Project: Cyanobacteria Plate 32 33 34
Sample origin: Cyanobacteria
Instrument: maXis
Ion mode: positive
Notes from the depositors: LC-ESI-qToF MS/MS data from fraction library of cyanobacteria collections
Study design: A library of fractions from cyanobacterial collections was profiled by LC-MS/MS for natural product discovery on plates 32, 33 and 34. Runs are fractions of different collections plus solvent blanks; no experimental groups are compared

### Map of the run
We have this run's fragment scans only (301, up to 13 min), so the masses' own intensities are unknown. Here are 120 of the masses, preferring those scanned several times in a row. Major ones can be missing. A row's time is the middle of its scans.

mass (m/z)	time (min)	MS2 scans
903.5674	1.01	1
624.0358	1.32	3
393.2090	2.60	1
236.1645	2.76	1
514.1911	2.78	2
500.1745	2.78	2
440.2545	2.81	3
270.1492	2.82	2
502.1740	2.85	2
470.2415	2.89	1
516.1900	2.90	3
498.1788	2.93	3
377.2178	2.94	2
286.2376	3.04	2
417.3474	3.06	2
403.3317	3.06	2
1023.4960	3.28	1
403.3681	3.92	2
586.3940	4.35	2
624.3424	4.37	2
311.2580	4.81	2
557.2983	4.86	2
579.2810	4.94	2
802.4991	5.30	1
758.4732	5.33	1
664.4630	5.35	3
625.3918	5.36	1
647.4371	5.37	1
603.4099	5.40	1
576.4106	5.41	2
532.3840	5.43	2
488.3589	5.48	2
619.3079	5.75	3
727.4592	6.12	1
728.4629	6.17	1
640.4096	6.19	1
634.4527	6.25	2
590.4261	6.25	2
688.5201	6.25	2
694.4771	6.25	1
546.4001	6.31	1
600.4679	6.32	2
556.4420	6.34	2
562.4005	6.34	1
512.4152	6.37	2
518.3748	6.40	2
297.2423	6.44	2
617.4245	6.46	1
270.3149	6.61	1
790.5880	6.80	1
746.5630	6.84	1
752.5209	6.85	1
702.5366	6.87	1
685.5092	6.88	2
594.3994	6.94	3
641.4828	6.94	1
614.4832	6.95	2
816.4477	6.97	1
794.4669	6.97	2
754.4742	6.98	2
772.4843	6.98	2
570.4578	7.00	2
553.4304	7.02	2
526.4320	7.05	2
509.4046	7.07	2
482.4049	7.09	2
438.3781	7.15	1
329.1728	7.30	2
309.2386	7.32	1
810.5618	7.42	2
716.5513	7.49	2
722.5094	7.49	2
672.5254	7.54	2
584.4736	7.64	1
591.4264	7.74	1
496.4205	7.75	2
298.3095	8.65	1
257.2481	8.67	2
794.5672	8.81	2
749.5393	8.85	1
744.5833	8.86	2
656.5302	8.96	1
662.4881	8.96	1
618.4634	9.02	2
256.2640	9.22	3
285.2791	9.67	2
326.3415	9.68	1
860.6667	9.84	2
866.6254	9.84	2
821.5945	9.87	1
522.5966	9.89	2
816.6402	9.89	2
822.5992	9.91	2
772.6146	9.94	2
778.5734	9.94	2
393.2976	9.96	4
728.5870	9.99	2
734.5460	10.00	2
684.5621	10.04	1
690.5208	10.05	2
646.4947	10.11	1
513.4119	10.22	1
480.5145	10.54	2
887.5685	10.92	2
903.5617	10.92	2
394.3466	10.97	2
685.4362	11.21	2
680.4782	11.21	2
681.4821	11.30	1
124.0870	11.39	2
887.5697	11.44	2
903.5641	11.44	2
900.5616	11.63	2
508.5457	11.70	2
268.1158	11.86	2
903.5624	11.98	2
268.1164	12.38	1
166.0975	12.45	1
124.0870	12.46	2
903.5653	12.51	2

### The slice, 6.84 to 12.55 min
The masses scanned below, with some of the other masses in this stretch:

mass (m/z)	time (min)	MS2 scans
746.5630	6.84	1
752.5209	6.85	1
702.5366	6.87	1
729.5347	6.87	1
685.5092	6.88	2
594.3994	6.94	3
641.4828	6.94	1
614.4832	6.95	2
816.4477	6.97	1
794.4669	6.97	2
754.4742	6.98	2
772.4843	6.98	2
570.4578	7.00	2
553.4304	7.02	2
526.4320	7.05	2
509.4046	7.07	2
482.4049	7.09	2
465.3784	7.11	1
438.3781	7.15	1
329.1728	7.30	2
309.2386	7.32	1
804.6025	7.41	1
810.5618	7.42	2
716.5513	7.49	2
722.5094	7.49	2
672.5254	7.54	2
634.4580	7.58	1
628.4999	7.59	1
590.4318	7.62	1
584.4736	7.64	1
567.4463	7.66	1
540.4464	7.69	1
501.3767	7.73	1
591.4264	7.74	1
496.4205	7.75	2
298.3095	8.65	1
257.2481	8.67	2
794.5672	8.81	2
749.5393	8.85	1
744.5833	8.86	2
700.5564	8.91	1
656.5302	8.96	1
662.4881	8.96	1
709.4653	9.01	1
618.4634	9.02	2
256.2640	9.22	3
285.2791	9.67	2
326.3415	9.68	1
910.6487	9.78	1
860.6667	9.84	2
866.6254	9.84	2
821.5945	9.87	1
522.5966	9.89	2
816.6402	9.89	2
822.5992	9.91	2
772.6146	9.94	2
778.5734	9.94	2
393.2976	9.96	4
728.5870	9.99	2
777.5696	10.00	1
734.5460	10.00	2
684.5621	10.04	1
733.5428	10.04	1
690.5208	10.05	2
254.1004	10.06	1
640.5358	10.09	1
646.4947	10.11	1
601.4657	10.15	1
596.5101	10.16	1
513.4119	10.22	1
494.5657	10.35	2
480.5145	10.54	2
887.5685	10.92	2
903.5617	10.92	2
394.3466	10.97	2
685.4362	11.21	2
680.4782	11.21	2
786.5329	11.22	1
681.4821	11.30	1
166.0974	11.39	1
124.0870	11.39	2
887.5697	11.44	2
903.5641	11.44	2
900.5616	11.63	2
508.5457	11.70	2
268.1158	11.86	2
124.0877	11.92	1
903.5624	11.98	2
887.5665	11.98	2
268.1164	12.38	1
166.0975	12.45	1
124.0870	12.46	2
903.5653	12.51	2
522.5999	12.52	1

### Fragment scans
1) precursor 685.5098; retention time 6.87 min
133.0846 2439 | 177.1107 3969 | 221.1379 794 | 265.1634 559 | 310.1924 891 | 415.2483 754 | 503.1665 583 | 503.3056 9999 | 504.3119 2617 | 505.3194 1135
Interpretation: Ion formula probably C35H73O12+. This ion alone may not settle the call.

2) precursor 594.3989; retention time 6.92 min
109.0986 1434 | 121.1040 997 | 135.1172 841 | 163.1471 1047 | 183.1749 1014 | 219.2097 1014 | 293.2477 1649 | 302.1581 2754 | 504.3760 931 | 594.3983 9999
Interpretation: Ion formula probably C33H56NO8+. A better scan would help confirm this. Confidence 0.80.
Peak formulas, by exact mass: 594.3983 = precursor; 302.1581 = C14H24NO6+; 293.2477 = C19H33O2+; 219.2097 = C16H27+; 183.1749 = C12H23O+; 163.1471 = C12H19+; 135.1172 = C10H15+

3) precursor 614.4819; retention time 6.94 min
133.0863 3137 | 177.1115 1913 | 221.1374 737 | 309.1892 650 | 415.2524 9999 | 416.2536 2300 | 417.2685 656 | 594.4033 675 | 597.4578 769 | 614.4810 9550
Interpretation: Ion C31H68NO10+, likely [M+NH4]+ of C31H64O10; structure open. Confidence 0.83.
Structure candidates for C31H64O10 [M+NH4]+, most likely first: CCCCCCCCCCCCCOCCOCCOCCOCCOCCOCCOCCOCCOCCO, p=0.05; CCCCCCCC(CCCCC)OCCOCCOCCOCCOCCOCCOCCOCCOCCO, p=0.05; CCCCCCCCCCCC(C)OCCOCCOCCOCCOCCOCCOCCOCCOCCO (in silico), p=0.03; none of these, p=0.87
Peak formulas, by exact mass: 614.4810 = precursor; 597.4578 = C31H65O10+ loss of NH3; 415.2524 = C18H39O10+; 309.1892 = C14H29O7+; 221.1374 = C10H21O5+; 177.1115 = C8H17O4+; 133.0863 = C6H13O3+

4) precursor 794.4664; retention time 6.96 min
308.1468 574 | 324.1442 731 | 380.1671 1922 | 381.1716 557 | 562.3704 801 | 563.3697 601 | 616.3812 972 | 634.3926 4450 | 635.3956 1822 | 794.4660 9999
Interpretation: Ion C40H69NNaO13+, likely [M+Na]+ of C40H69NO13; structure open. Confidence 0.71.
Peak formulas, by exact mass: 794.4660 = precursor; 616.3812 = C33H55NNaO8+; 380.1671 = C17H27NNaO7+; 324.1442 = C16H22NO6+; 308.1468 = C14H23NNaO5+

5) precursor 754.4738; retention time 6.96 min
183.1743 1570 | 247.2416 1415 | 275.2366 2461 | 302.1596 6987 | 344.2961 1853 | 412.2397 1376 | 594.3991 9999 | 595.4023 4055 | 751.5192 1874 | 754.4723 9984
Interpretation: Ion formula probably C40H68NO12+. Confidence 0.56.
Peak formulas, by exact mass: 754.4723 = precursor; 594.3991 = C33H56NO8+; 412.2397 = C29H32O2+•; 344.2961 = C23H38NO+; 302.1596 = C14H24NO6+; 275.2366 = C19H31O+; 247.2416 = C18H31+; 183.1743 = C12H23O+

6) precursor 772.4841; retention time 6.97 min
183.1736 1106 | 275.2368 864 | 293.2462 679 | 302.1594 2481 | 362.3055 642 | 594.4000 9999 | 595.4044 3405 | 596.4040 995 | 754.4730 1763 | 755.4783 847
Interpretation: Elutes with scan 4, and together they fit one molecule, C40H69NO13, as [M+Na]+ there and [M+H]+ here. So this ion is probably C40H70NO13+.
Peak formulas, by exact mass: 754.4730 = C40H68NO12+ loss of H2O; 594.4000 = C33H56NO8+; 362.3055 = C23H40NO2+; 302.1594 = C14H24NO6+; 293.2462 = C19H33O2+; 275.2368 = C19H31O+; 183.1736 = C12H23O+

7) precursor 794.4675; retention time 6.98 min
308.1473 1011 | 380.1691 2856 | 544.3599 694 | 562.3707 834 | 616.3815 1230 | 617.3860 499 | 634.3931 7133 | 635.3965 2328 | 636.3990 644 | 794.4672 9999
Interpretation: Ion C40H69NNaO13+, likely [M+Na]+ of C40H69NO13; structure open. Confidence 0.72.
Peak formulas, by exact mass: 794.4672 = precursor; 616.3815 = C33H55NNaO8+

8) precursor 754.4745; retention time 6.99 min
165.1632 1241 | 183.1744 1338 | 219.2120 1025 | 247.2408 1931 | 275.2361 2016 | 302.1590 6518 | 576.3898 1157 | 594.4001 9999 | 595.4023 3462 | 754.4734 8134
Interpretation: Ion formula probably C40H68NO12+. Confidence 0.56.
Peak formulas, by exact mass: 754.4734 = precursor; 594.4001 = C33H56NO8+; 576.3898 = C33H54NO7+; 302.1590 = C14H24NO6+; 275.2361 = C19H31O+; 247.2408 = C18H31+; 219.2120 = C16H27+; 183.1744 = C12H23O+; 165.1632 = C12H21+

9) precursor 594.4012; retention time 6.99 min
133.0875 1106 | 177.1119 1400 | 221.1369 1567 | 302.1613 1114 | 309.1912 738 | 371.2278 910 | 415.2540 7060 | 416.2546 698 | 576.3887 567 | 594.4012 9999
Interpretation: Ion formula probably C33H56NO8+. A better scan would help confirm this. Confidence 0.80.
Peak formulas, by exact mass: 594.4012 = precursor; 576.3887 = C33H54NO7+ loss of H2O; 415.2540 = C21H37NO7+•; 371.2278 = C19H33NO6+•; 309.1912 = C14H29O7+; 302.1613 = C14H24NO6+

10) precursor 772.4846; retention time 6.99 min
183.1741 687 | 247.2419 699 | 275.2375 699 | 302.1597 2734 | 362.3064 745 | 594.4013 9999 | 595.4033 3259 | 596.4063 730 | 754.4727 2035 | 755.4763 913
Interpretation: Comes out with scan 4, and together they fit one molecule, C40H69NO13, as [M+Na]+ there and [M+H]+ here. So this ion is probably C40H70NO13+.
Peak formulas, by exact mass: 754.4727 = C40H68NO12+ loss of H2O; 594.4013 = C33H56NO8+; 362.3064 = C23H40NO2+; 302.1597 = C14H24NO6+; 275.2375 = C19H31O+; 247.2419 = C18H31+; 183.1741 = C12H23O+

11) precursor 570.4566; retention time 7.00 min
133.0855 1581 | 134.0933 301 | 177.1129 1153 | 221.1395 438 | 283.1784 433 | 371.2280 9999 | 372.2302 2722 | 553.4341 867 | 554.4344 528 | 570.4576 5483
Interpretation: Ion formula probably C29H64NO9+. Confidence 0.65.
Structure candidates for C29H60O9 [M+NH4]+, most likely first: CCCCCCCCCCCC(C)OCCOCCOCCOCCOCCOCCOCCOCCO, p=0.26; CCCCCCCCCCC(CC)OCCOCCOCCOCCOCCOCCOCCOCCO (in silico), p=0.03; none of these, p=0.71
Peak formulas, by exact mass: 570.4576 = precursor; 553.4341 = C29H61O9+ loss of NH3; 371.2280 = C16H35O9+; 221.1395 = C10H21O5+; 177.1129 = C8H17O4+; 133.0855 = C6H13O3+

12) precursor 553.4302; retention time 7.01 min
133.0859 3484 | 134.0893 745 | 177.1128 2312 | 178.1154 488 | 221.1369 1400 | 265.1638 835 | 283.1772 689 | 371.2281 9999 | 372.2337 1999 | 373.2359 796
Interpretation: Ion formula probably C29H61O9+. Confidence 0.69. Likely class: Organooxygen compounds.
Structure candidates for C29H60O9 [M+H]+, most likely first: CCCCCCCCCCCC(C)OCCOCCOCCOCCOCCOCCOCCOCCO, p=0.22; none of these, p=0.78
Peak formulas, by exact mass: 371.2281 = C16H35O9+; 265.1638 = C12H25O6+; 221.1369 = C10H21O5+; 177.1128 = C8H17O4+; 133.0859 = C6H13O3+

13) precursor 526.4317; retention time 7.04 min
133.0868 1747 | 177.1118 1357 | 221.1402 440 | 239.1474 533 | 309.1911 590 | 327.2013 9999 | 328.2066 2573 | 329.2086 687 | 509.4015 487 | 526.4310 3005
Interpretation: Ion C27H60NO8+, likely [M+NH4]+ of C27H56O8; structure open. Confidence 0.78.
Structure candidates for C27H56O8 [M+NH4]+, most likely first: CCCCCCCCCCCC(C)OCCOCCOCCOCCOCCOCCOCCO (in silico), p=0.07; CCCCC(CCCC)(CCCC)OCCOCCOCCOCCOCCOCCOCCO, p=0.03; CCCCCCC(CCCCCC)OCCOCCOCCOCCOCCOCCOCCO (in silico), p=0.03; CCCCCCCCCCC(CC)OCCOCCOCCOCCOCCOCCOCCO (in silico), p=0.03; none of these, p=0.84
Peak formulas, by exact mass: 526.4310 = precursor; 509.4015 = C27H57O8+ loss of NH3; 327.2013 = C14H31O8+; 239.1474 = C10H23O6+

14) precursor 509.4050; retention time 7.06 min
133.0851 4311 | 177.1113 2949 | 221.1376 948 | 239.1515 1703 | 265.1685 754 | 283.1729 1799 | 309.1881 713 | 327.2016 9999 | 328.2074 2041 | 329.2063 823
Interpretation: Elutes with scan 13, and together they fit one molecule, C27H56O8, as [M+NH4]+ there and [M+H]+ here. That would make the ion C27H57O8+.
Structure candidates for C27H56O8 [M+H]+, most likely first: CCCCC(CCCC)(CCCC)OCCOCCOCCOCCOCCOCCOCCO, p=0.10; CCCCCCCCCCCC(C)OCCOCCOCCOCCOCCOCCOCCO (in silico), p=0.08; CCCCCCCC(CCCCC)OCCOCCOCCOCCOCCOCCOCCO, p=0.06; none of these, p=0.76
Peak formulas, by exact mass: 327.2016 = C14H31O8+

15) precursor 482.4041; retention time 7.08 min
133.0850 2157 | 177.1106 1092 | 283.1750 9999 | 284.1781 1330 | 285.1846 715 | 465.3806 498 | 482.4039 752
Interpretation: Ion C25H56NO7+, likely [M+NH4]+ of C25H52O7; structure open. Confidence 0.86.
Structure candidates for C25H52O7 [M+NH4]+, most likely first: CCCCCCCCCCCCCOCCOCCOCCOCCOCCOCCO, p=0.24; CCCCCCCCCCCC(C)OCCOCCOCCOCCOCCOCCO (in silico), p=0.08; none of these, p=0.68
Peak formulas, by exact mass: 482.4039 = precursor; 465.3806 = C25H53O7+ loss of NH3; 283.1750 = C12H27O7+

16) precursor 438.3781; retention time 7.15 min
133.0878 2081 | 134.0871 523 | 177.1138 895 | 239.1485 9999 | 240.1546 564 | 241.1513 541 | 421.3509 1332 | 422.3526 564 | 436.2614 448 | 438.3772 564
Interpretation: Ion formula C23H52NO6+; adduct and structure open. Confidence 0.97. Likely class: Organooxygen compounds.
Peak formulas, by exact mass: 438.3772 = precursor; 421.3509 = C23H49O6+ loss of NH3; 239.1485 = C10H23O6+

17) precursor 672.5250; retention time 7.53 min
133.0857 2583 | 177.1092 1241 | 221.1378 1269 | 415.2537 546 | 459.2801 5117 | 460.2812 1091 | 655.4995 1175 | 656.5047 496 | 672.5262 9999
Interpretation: Ion formula probably C34H74NO11+. Confidence 0.53.
Peak formulas, by exact mass: 672.5262 = precursor; 655.4995 = C34H71O11+ loss of NH3; 459.2801 = C20H43O11+; 415.2537 = C18H39O10+; 221.1378 = C10H21O5+; 133.0857 = C6H13O3+

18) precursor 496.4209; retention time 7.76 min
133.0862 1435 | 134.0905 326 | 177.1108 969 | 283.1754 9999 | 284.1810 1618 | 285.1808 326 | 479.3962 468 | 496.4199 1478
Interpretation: Ion C26H58NO7+, likely [M+NH4]+ of C26H54O7; structure open. Confidence 0.97.
Structure candidates for C26H54O7 [M+NH4]+, most likely first: 3,6,9,12,15,18-Hexaoxadotriacontan-1-ol, CCCCCCCCCCCCCCOCCOCCOCCOCCOCCOCCO, p=0.28; CCCCCCCCCCCCC(C)OCCOCCOCCOCCOCCOCCO (in silico), p=0.05; none of these, p=0.67
Peak formulas, by exact mass: 496.4199 = precursor; 479.3962 = C26H55O7+ loss of NH3; 283.1754 = C12H27O7+

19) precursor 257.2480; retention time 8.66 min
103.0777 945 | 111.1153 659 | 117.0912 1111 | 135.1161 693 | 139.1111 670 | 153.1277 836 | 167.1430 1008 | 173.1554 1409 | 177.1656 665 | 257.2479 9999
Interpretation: Ion formula C16H33O2+; adduct and structure open. A better scan would help confirm this.

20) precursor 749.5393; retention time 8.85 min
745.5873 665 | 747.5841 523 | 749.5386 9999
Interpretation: Ion formula C38H78NaO12+; adduct and structure open. This ion alone may not settle the call.

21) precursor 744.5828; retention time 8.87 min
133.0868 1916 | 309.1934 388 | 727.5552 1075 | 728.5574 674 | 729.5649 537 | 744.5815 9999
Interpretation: Ion formula C38H82NO12+; adduct and structure open. Confidence 0.93. Likely class: Organooxygen compounds. A better scan would help confirm this.
Peak formulas, by exact mass: 744.5815 = precursor; 727.5552 = C38H79O12+ loss of NH3; 309.1934 = C17H27NO4+•; 133.0868 = C6H13O3+

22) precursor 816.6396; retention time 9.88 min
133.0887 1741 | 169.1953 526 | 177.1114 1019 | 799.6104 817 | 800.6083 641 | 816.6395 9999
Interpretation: Ion formula probably C42H90NO13+. Confidence 0.82.
Peak formulas, by exact mass: 816.6395 = precursor; 800.6083 = C41H86NO13+ loss of CH4; 799.6104 = C42H87O13+ loss of NH3; 177.1114 = C8H17O4+; 169.1953 = C12H25+

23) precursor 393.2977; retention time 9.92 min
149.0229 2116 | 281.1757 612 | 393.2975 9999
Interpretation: Ion formula probably C22H42NaO4+. A better scan would help confirm this.

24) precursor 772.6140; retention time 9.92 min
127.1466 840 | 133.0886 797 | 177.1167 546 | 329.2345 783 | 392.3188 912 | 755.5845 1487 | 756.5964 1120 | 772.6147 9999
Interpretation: Ion formula C40H86NO12+; adduct and structure open. A better scan would help confirm this.

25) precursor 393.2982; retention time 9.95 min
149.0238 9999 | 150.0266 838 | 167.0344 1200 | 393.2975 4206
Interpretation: Ion C22H42NaO4+, likely [M+Na]+ of C22H42O4; structure open.

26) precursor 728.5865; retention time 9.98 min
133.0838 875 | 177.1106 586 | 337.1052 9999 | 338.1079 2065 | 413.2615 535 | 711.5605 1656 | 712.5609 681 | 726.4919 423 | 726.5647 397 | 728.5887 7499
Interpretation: Ion formula probably C38H82NO11+.

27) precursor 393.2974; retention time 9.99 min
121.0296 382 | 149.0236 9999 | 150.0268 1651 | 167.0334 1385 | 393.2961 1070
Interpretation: Ion C22H42NaO4+, likely [M+Na]+ of C22H42O4; structure open.

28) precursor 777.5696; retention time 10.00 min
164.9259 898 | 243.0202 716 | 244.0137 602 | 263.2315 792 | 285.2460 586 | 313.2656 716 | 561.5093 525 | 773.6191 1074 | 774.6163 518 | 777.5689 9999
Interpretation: Ion formula probably C40H82NaO12+. This ion alone may not settle the call.

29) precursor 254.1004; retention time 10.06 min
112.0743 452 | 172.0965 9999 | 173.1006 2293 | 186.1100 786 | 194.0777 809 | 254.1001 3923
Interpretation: Ion C10H17NNaO5+, likely [M+Na]+ of C10H17NO5; structure open. Confidence 0.91. Likely class: Carboxylic acids and derivatives.
Structure candidates for C10H17NO5 [M+Na]+, most likely first: 2-[acetyl(2-acetyloxyethyl)amino]ethyl acetate, CC(=O)OCCN(CCOC(C)=O)C(C)=O, p=0.42; (2-acetamido-3-acetyloxybutyl) acetate, CC(=O)NC(COC(C)=O)C(C)OC(C)=O, p=0.04; CC(=O)OCC(COC(C)=O)N(C)C(C)=O (in silico), p=0.03; none of these, p=0.51
Peak formulas, by exact mass: 254.1001 = precursor; 194.0777 = C8H13NNaO3+ loss of C2H4O2; 172.0965 = C8H14NO3+ loss of C2H3NaO2; 112.0743 = C4H11NNaO+

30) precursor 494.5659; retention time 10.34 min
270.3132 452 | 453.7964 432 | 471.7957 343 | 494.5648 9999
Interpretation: Ion formula probably C34H72N+. A better scan would help confirm this.

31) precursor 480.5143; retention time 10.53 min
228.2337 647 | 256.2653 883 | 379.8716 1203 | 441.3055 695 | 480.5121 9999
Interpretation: Ion formula probably C32H66NO+. A better scan would help confirm this.

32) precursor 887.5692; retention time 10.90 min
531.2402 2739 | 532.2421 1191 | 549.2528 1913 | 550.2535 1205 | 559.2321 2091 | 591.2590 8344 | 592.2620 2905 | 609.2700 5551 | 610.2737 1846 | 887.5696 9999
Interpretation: Ion formula probably C55H75N4O6+. Confidence 0.77. Likely class: Tetrapyrroles and derivatives. A better scan would help confirm this.
Structure candidates for C55H74N4O6 [M+H]+, most likely first: Bacteriochlorophyll B, CC=C1c2cc3[nH]c4c(c3C)C(=O)C(C(=O)OC)c4c3nc(cc4[nH]c(cc(n2)C1C)c(C(C)=O)c4C)C(C)C3CCC(=O)OCC=C(C)CCCC(C)CCCC(C)CCCC(C)C, p=0.17; C=Cc1c2[nH]c(c1C)C=C1NC(=C3c4[nH]c(c(C)c4C(=O)C3C(=O)OC)C=c3[nH]c(c(C=O)c3CC)=C2)C(CCC(=O)OCC=C(C)CCCC(C)CCCC(C)CCCC(C)C)C1C, p=0.03; none of these, p=0.80
Peak formulas, by exact mass: 887.5696 = precursor; 609.2700 = C35H37N4O6+; 591.2590 = C35H35N4O5+; 559.2321 = C34H31N4O4+; 550.2535 = C33H34N4O4+•; 549.2528 = C33H33N4O4+; 531.2402 = C33H31N4O3+

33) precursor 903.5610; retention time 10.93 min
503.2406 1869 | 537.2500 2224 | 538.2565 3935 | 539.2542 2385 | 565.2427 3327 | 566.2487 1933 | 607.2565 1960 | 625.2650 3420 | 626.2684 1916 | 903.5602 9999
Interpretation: Ion C55H75N4O7+, likely [M+H]+ of C55H74N4O7; structure open. A better scan would help confirm this. Confidence 0.80.
Structure candidates for C55H74N4O7 [M+H]+, most likely first: C=Cc1c(C)c2cc3nc(c4c5nc(cc6[nH]c(cc1[nH]2)c(C)c6CC)C(C)=C5C(=O)OC4(O)C(=O)OC)C(CCC(=O)OCC=C(C)CCCC(C)CCCC(C)CCCC(C)C)C3C, p=0.13; none of these, p=0.87
Peak formulas, by exact mass: 903.5602 = precursor; 625.2650 = C35H37N4O7+; 607.2565 = C35H35N4O6+; 566.2487 = C33H34N4O5+•; 565.2427 = C33H33N4O5+; 537.2500 = C32H33N4O4+

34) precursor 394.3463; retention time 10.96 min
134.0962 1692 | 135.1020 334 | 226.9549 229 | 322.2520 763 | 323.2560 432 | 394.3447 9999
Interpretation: Likely DODPA, CC(C)(C)CC(C)(C)c1ccc(Nc2ccc(C(C)(C)CC(C)(C)C)cc2)cc1 (C28H43N, [M+H]+). Confidence 0.70. Likely class: Benzene and substituted derivatives.
Structure candidates for C28H43N [M+H]+, most likely first: DODPA, CC(C)(C)CC(C)(C)c1ccc(Nc2ccc(C(C)(C)CC(C)(C)C)cc2)cc1, p=0.70; CCCCCC(C)(C)c1ccc(Nc2ccc(C(C)(C)CCCCC)cc2)cc1, p=0.12; CCC(C)(C)C(C)(C)c1ccc(Nc2ccc(C(C)(C)C(C)(C)CC)cc2)cc1, p=0.04; none of these, p=0.14
Peak formulas, by exact mass: 394.3447 = precursor; 322.2520 = C23H32N+ from *C(C)(C)c1ccc(Nc2ccc(C(C)(C)CC(C)(C)C)cc2)cc1; 134.0962 = C9H12N+

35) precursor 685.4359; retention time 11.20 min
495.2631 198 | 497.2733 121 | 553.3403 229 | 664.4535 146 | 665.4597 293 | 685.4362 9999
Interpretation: Ion formula probably C42H63NaO4P+. This ion alone may not settle the call.

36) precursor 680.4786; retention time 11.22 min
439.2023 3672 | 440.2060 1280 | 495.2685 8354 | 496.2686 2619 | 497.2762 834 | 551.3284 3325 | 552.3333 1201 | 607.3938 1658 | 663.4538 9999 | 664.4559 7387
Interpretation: Likely Tris(2,4-di-tert-butylphenyl)phosphate, CC(C)(C)c1ccc(OP(=O)(Oc2ccc(C(C)(C)C)cc2C(C)(C)C)Oc2ccc(C(C)(C)C)cc2C(C)(C)C)c(C(C)(C)C)c1 (C42H63O4P, [M+NH4]+). Confidence 0.79. Likely class: Organic phosphoric acids and derivatives.
Structure candidates for C42H63O4P [M+NH4]+, most likely first: Tris(2,4-di-tert-butylphenyl)phosphate, CC(C)(C)c1ccc(OP(=O)(Oc2ccc(C(C)(C)C)cc2C(C)(C)C)Oc2ccc(C(C)(C)C)cc2C(C)(C)C)c(C(C)(C)C)c1, p=0.79; none of these, p=0.21
Peak formulas, by exact mass: 663.4538 = C42H64O4P+ loss of NH3; 607.3938 = C38H56O4P+ loss of C4H11N; 551.3284 = C34H48O4P+; 495.2685 = C30H40O4P+; 439.2023 = C26H32O4P+

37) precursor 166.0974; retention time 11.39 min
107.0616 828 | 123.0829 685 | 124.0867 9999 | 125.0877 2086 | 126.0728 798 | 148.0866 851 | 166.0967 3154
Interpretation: Ion C8H12N3O+, likely [M+H]+ of C8H11N3O; structure open. Confidence 0.99.
Peak formulas, by exact mass: 166.0967 = precursor; 148.0866 = C8H10N3+ loss of H2O; 124.0867 = C6H10N3+ loss of C2H2O

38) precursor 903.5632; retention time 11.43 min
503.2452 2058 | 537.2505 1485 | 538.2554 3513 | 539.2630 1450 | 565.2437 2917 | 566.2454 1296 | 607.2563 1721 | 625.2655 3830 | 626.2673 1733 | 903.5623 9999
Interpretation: Ion C55H75N4O7+, likely [M+H]+ of C55H74N4O7; structure open. Confidence 0.71.
Structure candidates for C55H74N4O7 [M+H]+, most likely first: C=Cc1c(C)c2cc3nc(c4c5nc(cc6[nH]c(cc1[nH]2)c(C)c6CC)C(C)=C5C(=O)OC4(O)C(=O)OC)C(CCC(=O)OCC=C(C)CCCC(C)CCCC(C)CCCC(C)C)C3C, p=0.35; none of these, p=0.65
Peak formulas, by exact mass: 903.5623 = precursor; 625.2655 = C35H37N4O7+; 607.2563 = C35H35N4O6+; 565.2437 = C33H33N4O5+; 539.2630 = C32H35N4O4+; 537.2505 = C32H33N4O4+

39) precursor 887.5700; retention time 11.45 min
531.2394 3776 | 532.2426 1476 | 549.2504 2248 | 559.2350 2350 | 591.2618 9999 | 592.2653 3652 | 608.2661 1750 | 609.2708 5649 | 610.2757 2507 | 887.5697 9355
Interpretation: Ion formula probably C55H75N4O6+. A better scan would help confirm this. Confidence 0.74.
Structure candidates for C55H74N4O6 [M+H]+, most likely first: Bacteriochlorophyll B, CC=C1c2cc3[nH]c4c(c3C)C(=O)C(C(=O)OC)c4c3nc(cc4[nH]c(cc(n2)C1C)c(C(C)=O)c4C)C(C)C3CCC(=O)OCC=C(C)CCCC(C)CCCC(C)CCCC(C)C, p=0.11; C=Cc1c(=CO)c2cc3nc(c4c5nc(cc6[nH]c(cc1[nH]2)c(C)c6CC)=C(C)C5=C(O)C4C(=O)OC)C(CCC(=O)OCC=C(C)CCCC(C)CCCC(C)CCCC(C)C)C3C, p=0.04; C=Cc1c2[nH]c(c1C)C=C1NC(=C3c4[nH]c(c(C)c4C(=O)C3C(=O)OC)C=c3[nH]c(c(C=O)c3CC)=C2)C(CCC(=O)OCC=C(C)CCCC(C)CCCC(C)CCCC(C)C)C1C, p=0.03; none of these, p=0.82
Peak formulas, by exact mass: 887.5697 = precursor; 609.2708 = C35H37N4O6+; 608.2661 = C35H36N4O6+•; 591.2618 = C35H35N4O5+; 559.2350 = C34H31N4O4+; 549.2504 = C33H33N4O4+; 531.2394 = C33H31N4O3+

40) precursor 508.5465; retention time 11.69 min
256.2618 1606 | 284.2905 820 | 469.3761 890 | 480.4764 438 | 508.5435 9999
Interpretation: Ion formula C34H70NO+; adduct and structure open.

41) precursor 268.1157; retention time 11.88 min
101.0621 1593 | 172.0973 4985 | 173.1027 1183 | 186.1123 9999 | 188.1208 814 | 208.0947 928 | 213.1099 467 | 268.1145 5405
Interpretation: Ion C11H19NNaO5+, likely [M+Na]+ of C11H19NO5; structure open. Confidence 0.95. Likely class: Carboxylic acids and derivatives.
Structure candidates for C11H19NO5 [M+Na]+, most likely first: CCC(=O)OCCN(CCOC(C)=O)C(C)=O (in silico), p=0.11; 2-[formyl(2-propanoyloxyethyl)amino]ethyl propanoate, CCC(=O)OCCN(C=O)CCOC(=O)CC, p=0.09; none of these, p=0.80
Peak formulas, by exact mass: 268.1145 = precursor; 213.1099 = C9H18NaO4+ loss of C2HNO; 208.0947 = C9H15NNaO3+ loss of C2H4O2; 186.1123 = C9H16NO3+ loss of C2H3NaO2; 172.0973 = C8H14NO3+ loss of C3H5NaO2

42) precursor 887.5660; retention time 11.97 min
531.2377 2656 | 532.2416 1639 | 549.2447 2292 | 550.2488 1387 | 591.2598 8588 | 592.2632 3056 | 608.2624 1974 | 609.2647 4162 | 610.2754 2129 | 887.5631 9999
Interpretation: Ion C55H75N4O6+, likely [M+H]+ of C55H74N4O6; structure open. Confidence 0.73. Likely class: Tetrapyrroles and derivatives. A better scan would help confirm this.
Structure candidates for C55H74N4O6 [M+H]+, most likely first: Bacteriochlorophyll B, CC=C1c2cc3[nH]c4c(c3C)C(=O)C(C(=O)OC)c4c3nc(cc4[nH]c(cc(n2)C1C)c(C(C)=O)c4C)C(C)C3CCC(=O)OCC=C(C)CCCC(C)CCCC(C)CCCC(C)C, p=0.16; C=Cc1c(=CO)c2cc3nc(c4c5nc(cc6[nH]c(cc1[nH]2)c(C)c6CC)=C(C)C5=C(O)C4C(=O)OC)C(CCC(=O)OCC=C(C)CCCC(C)CCCC(C)CCCC(C)C)C3C, p=0.04; C=CC1=C(C)c2cc3[nH]c(c4c5[nH]c(cc6nc(cc1n2)C(CO)=C6CC)c(C)c5C(O)=C4C(=O)OC)C(CCC(=O)OCC=C(C)CCCC(C)CCCC(C)CCCC(C)C)C3C, p=0.03; none of these, p=0.77
Peak formulas, by exact mass: 887.5631 = precursor; 610.2754 = C35H38N4O6+•; 608.2624 = C35H36N4O6+•; 591.2598 = C35H35N4O5+; 550.2488 = C34H34N2O5+•; 532.2416 = C30H34N3O6+; 531.2377 = C33H31N4O3+

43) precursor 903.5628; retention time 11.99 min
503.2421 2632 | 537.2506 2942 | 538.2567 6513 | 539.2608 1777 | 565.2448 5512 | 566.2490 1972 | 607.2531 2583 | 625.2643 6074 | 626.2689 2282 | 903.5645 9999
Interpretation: Ion C55H75N4O7+, likely [M+H]+ of C55H74N4O7; structure open. Confidence 0.72.
Structure candidates for C55H74N4O7 [M+H]+, most likely first: C=Cc1c(C)c2cc3nc(c4c5nc(cc6[nH]c(cc1[nH]2)c(C)c6CC)C(C)=C5C(=O)OC4(O)C(=O)OC)C(CCC(=O)OCC=C(C)CCCC(C)CCCC(C)CCCC(C)C)C3C, p=0.53; none of these, p=0.47
Peak formulas, by exact mass: 903.5645 = precursor; 625.2643 = C35H37N4O7+; 607.2531 = C35H35N4O6+; 565.2448 = C33H33N4O5+; 537.2506 = C32H33N4O4+

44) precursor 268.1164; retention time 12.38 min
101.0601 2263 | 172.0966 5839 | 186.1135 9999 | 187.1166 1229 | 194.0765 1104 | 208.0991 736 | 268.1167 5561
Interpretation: Ion C11H19NNaO5+, likely [M+Na]+ of C11H19NO5; structure open. Confidence 0.96. Likely class: Carboxylic acids and derivatives.
Structure candidates for C11H19NO5 [M+Na]+, most likely first: CCC(=O)OCCN(CCOC(C)=O)C(C)=O (in silico), p=0.11; 2-[formyl(2-propanoyloxyethyl)amino]ethyl propanoate, CCC(=O)OCCN(C=O)CCOC(=O)CC, p=0.09; none of these, p=0.80
Peak formulas, by exact mass: 268.1167 = precursor; 186.1135 = C9H16NO3+ loss of C2H3NaO2; 172.0966 = C8H14NO3+ loss of C3H5NaO2; 101.0601 = C5H9O2+

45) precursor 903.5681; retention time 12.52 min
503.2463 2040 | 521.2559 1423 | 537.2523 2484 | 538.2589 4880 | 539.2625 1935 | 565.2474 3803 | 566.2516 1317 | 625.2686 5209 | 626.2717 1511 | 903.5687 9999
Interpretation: Ion C55H75N4O7+, likely [M+H]+ of C55H74N4O7; structure open. Confidence 0.71.
Structure candidates for C55H74N4O7 [M+H]+, most likely first: C=Cc1c(C)c2cc3nc(c4c5nc(cc6[nH]c(cc1[nH]2)c(C)c6CC)C(C)=C5C(=O)OC4(O)C(=O)OC)C(CCC(=O)OCC=C(C)CCCC(C)CCCC(C)CCCC(C)C)C3C, p=0.53; none of these, p=0.47
Peak formulas, by exact mass: 903.5687 = precursor; 625.2686 = C35H37N4O7+; 565.2474 = C33H33N4O5+; 538.2589 = C34H36NO5+; 537.2523 = C32H33N4O4+

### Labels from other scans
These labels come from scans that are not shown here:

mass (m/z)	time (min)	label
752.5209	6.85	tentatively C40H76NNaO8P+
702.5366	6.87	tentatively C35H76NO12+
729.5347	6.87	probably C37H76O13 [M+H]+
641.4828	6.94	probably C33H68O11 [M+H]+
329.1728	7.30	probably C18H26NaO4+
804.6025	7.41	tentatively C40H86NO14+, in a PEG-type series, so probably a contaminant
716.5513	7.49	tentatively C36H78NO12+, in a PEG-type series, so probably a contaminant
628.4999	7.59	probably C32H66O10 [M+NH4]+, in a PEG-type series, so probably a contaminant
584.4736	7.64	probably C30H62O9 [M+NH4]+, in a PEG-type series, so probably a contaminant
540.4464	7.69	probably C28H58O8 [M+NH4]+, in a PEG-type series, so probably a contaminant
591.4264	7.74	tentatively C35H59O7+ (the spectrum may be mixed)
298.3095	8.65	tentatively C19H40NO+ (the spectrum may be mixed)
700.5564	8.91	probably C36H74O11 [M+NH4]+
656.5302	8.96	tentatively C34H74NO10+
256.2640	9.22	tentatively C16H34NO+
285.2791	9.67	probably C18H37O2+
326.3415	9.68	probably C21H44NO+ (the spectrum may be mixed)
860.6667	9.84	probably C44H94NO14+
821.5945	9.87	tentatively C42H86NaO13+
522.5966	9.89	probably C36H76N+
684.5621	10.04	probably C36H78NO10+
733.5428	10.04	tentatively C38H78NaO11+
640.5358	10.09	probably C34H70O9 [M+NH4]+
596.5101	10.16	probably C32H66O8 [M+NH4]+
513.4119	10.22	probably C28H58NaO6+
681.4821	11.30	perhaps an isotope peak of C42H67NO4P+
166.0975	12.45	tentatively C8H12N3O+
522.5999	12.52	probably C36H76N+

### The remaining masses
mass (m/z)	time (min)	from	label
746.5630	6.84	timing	probably [M+NH4]+ of the molecule that gives 729.5347 (C37H76O13)
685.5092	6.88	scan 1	tentatively C35H73O12+
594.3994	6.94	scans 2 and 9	tentatively C33H56NO8+
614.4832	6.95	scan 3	probably C31H64O10 [M+NH4]+, in a PEG-type series, so probably a contaminant
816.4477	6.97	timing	probably [M+2Na-H]+ of the molecule that gives 794.4669 (C40H69NO13)
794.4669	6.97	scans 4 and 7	probably C40H69NO13 [M+Na]+
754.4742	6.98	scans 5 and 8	tentatively C40H68NO12+
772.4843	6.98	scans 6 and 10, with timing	probably [M+H]+ of the molecule that gives 794.4669 (C40H69NO13)
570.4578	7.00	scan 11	tentatively C29H64NO9+, in a PEG-type series, so probably a contaminant
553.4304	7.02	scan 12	tentatively C29H61O9+
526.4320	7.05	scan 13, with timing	probably [M+NH4]+ of the molecule that gives 509.4046 (C27H56O8)
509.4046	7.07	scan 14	probably C27H56O8 [M+H]+
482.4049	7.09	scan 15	probably C25H52O7 [M+NH4]+, in a PEG-type series, so probably a contaminant
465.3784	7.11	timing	probably [M+H]+ of the molecule that gives 482.4049 (C25H52O7), in a PEG-type series, so probably a contaminant
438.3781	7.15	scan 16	C23H52NO6+, in a PEG-type series, so probably a contaminant
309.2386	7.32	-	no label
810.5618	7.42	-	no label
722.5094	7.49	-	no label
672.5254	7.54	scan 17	tentatively C34H74NO11+, in a PEG-type series, so probably a contaminant
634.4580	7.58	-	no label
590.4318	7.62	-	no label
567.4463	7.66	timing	probably [M+H]+ of the molecule that gives 584.4736 (C30H62O9), in a PEG-type series, so probably a contaminant
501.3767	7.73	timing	probably [M+Na]+ of the molecule that gives 496.4205 (C26H54O7), in a PEG-type series, so probably a contaminant
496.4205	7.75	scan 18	probably C26H54O7 [M+NH4]+, in a PEG-type series, so probably a contaminant
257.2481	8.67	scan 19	probably C16H33O2+
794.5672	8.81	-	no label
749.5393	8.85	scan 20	probably C38H78NaO12+
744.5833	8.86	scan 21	probably C38H82NO12+
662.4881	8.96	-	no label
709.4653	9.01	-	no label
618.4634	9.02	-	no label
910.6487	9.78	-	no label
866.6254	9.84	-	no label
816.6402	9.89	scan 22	tentatively C42H90NO13+
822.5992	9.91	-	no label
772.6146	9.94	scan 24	probably C40H86NO12+
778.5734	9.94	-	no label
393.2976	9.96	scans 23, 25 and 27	probably C22H42O4 [M+Na]+
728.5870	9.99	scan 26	tentatively C38H82NO11+
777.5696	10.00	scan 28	tentatively C40H82NaO12+
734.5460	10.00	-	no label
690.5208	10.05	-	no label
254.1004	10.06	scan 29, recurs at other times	probably C10H17NO5 [M+Na]+ (perhaps background, or a peak's tail)
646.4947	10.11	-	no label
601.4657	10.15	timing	probably [M+Na]+ of the molecule that gives 596.5101 (C32H66O8)
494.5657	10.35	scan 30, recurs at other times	tentatively C34H72N+ (perhaps background, or a peak's tail)
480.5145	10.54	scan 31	tentatively C32H66NO+
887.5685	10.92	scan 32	tentatively C55H75N4O6+
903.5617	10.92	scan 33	probably C55H74N4O7 [M+H]+
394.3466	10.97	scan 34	likely DODPA, C28H43N [M+H]+, usually a lab contaminant
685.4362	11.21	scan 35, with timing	probably [M+Na]+ of the molecule that gives 680.4782 (likely Tris(2,4-di-tert-butylphenyl)phosphate), usually a lab contaminant
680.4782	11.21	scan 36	likely Tris(2,4-di-tert-butylphenyl)phosphate, C42H63O4P [M+NH4]+, usually a lab contaminant
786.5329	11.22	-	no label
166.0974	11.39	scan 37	probably C8H11N3O [M+H]+
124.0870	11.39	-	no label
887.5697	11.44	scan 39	tentatively C55H75N4O6+
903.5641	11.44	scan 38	probably C55H74N4O7 [M+H]+
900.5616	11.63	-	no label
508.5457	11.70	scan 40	probably C34H70NO+
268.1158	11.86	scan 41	probably C11H19NO5 [M+Na]+
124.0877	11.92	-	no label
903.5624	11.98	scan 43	probably C55H74N4O7 [M+H]+
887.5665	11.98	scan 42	probably C55H74N4O6 [M+H]+
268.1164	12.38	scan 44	probably C11H19NO5 [M+Na]+
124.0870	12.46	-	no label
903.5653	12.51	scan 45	probably C55H74N4O7 [M+H]+

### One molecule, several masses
- At 6.87 min, 2 masses probably come from one molecule, C37H76O13: 729.5347 [M+H]+ and 746.5630 [M+NH4]+.
- At 6.97 min, 3 masses probably come from one molecule, C40H69NO13: 794.4669 [M+Na]+, 772.4843 [M+H]+ and 816.4477 [M+2Na-H]+.
- At 7.07 min, 2 masses probably come from one molecule, C27H56O8: 509.4046 [M+H]+ and 526.4320 [M+NH4]+.
- At 7.09 min, 2 masses probably come from one molecule, C25H52O7, in a PEG-type series, so probably a contaminant: 482.4049 [M+NH4]+ and 465.3784 [M+H]+.
- At 7.64 min, 2 masses probably come from one molecule, C30H62O9, in a PEG-type series, so probably a contaminant: 584.4736 [M+NH4]+ and 567.4463 [M+H]+.
- At 7.75 min, 2 masses probably come from one molecule, C26H54O7, in a PEG-type series, so probably a contaminant: 496.4205 [M+NH4]+ and 501.3767 [M+Na]+.
- At 10.16 min, 2 masses probably come from one molecule, C32H66O8: 596.5101 [M+NH4]+ and 601.4657 [M+Na]+.
- At 11.21 min, 2 masses probably come from one molecule, likely Tris(2,4-di-tert-butylphenyl)phosphate (C42H63O4P), usually a lab contaminant: 680.4782 [M+NH4]+ and 685.4362 [M+Na]+.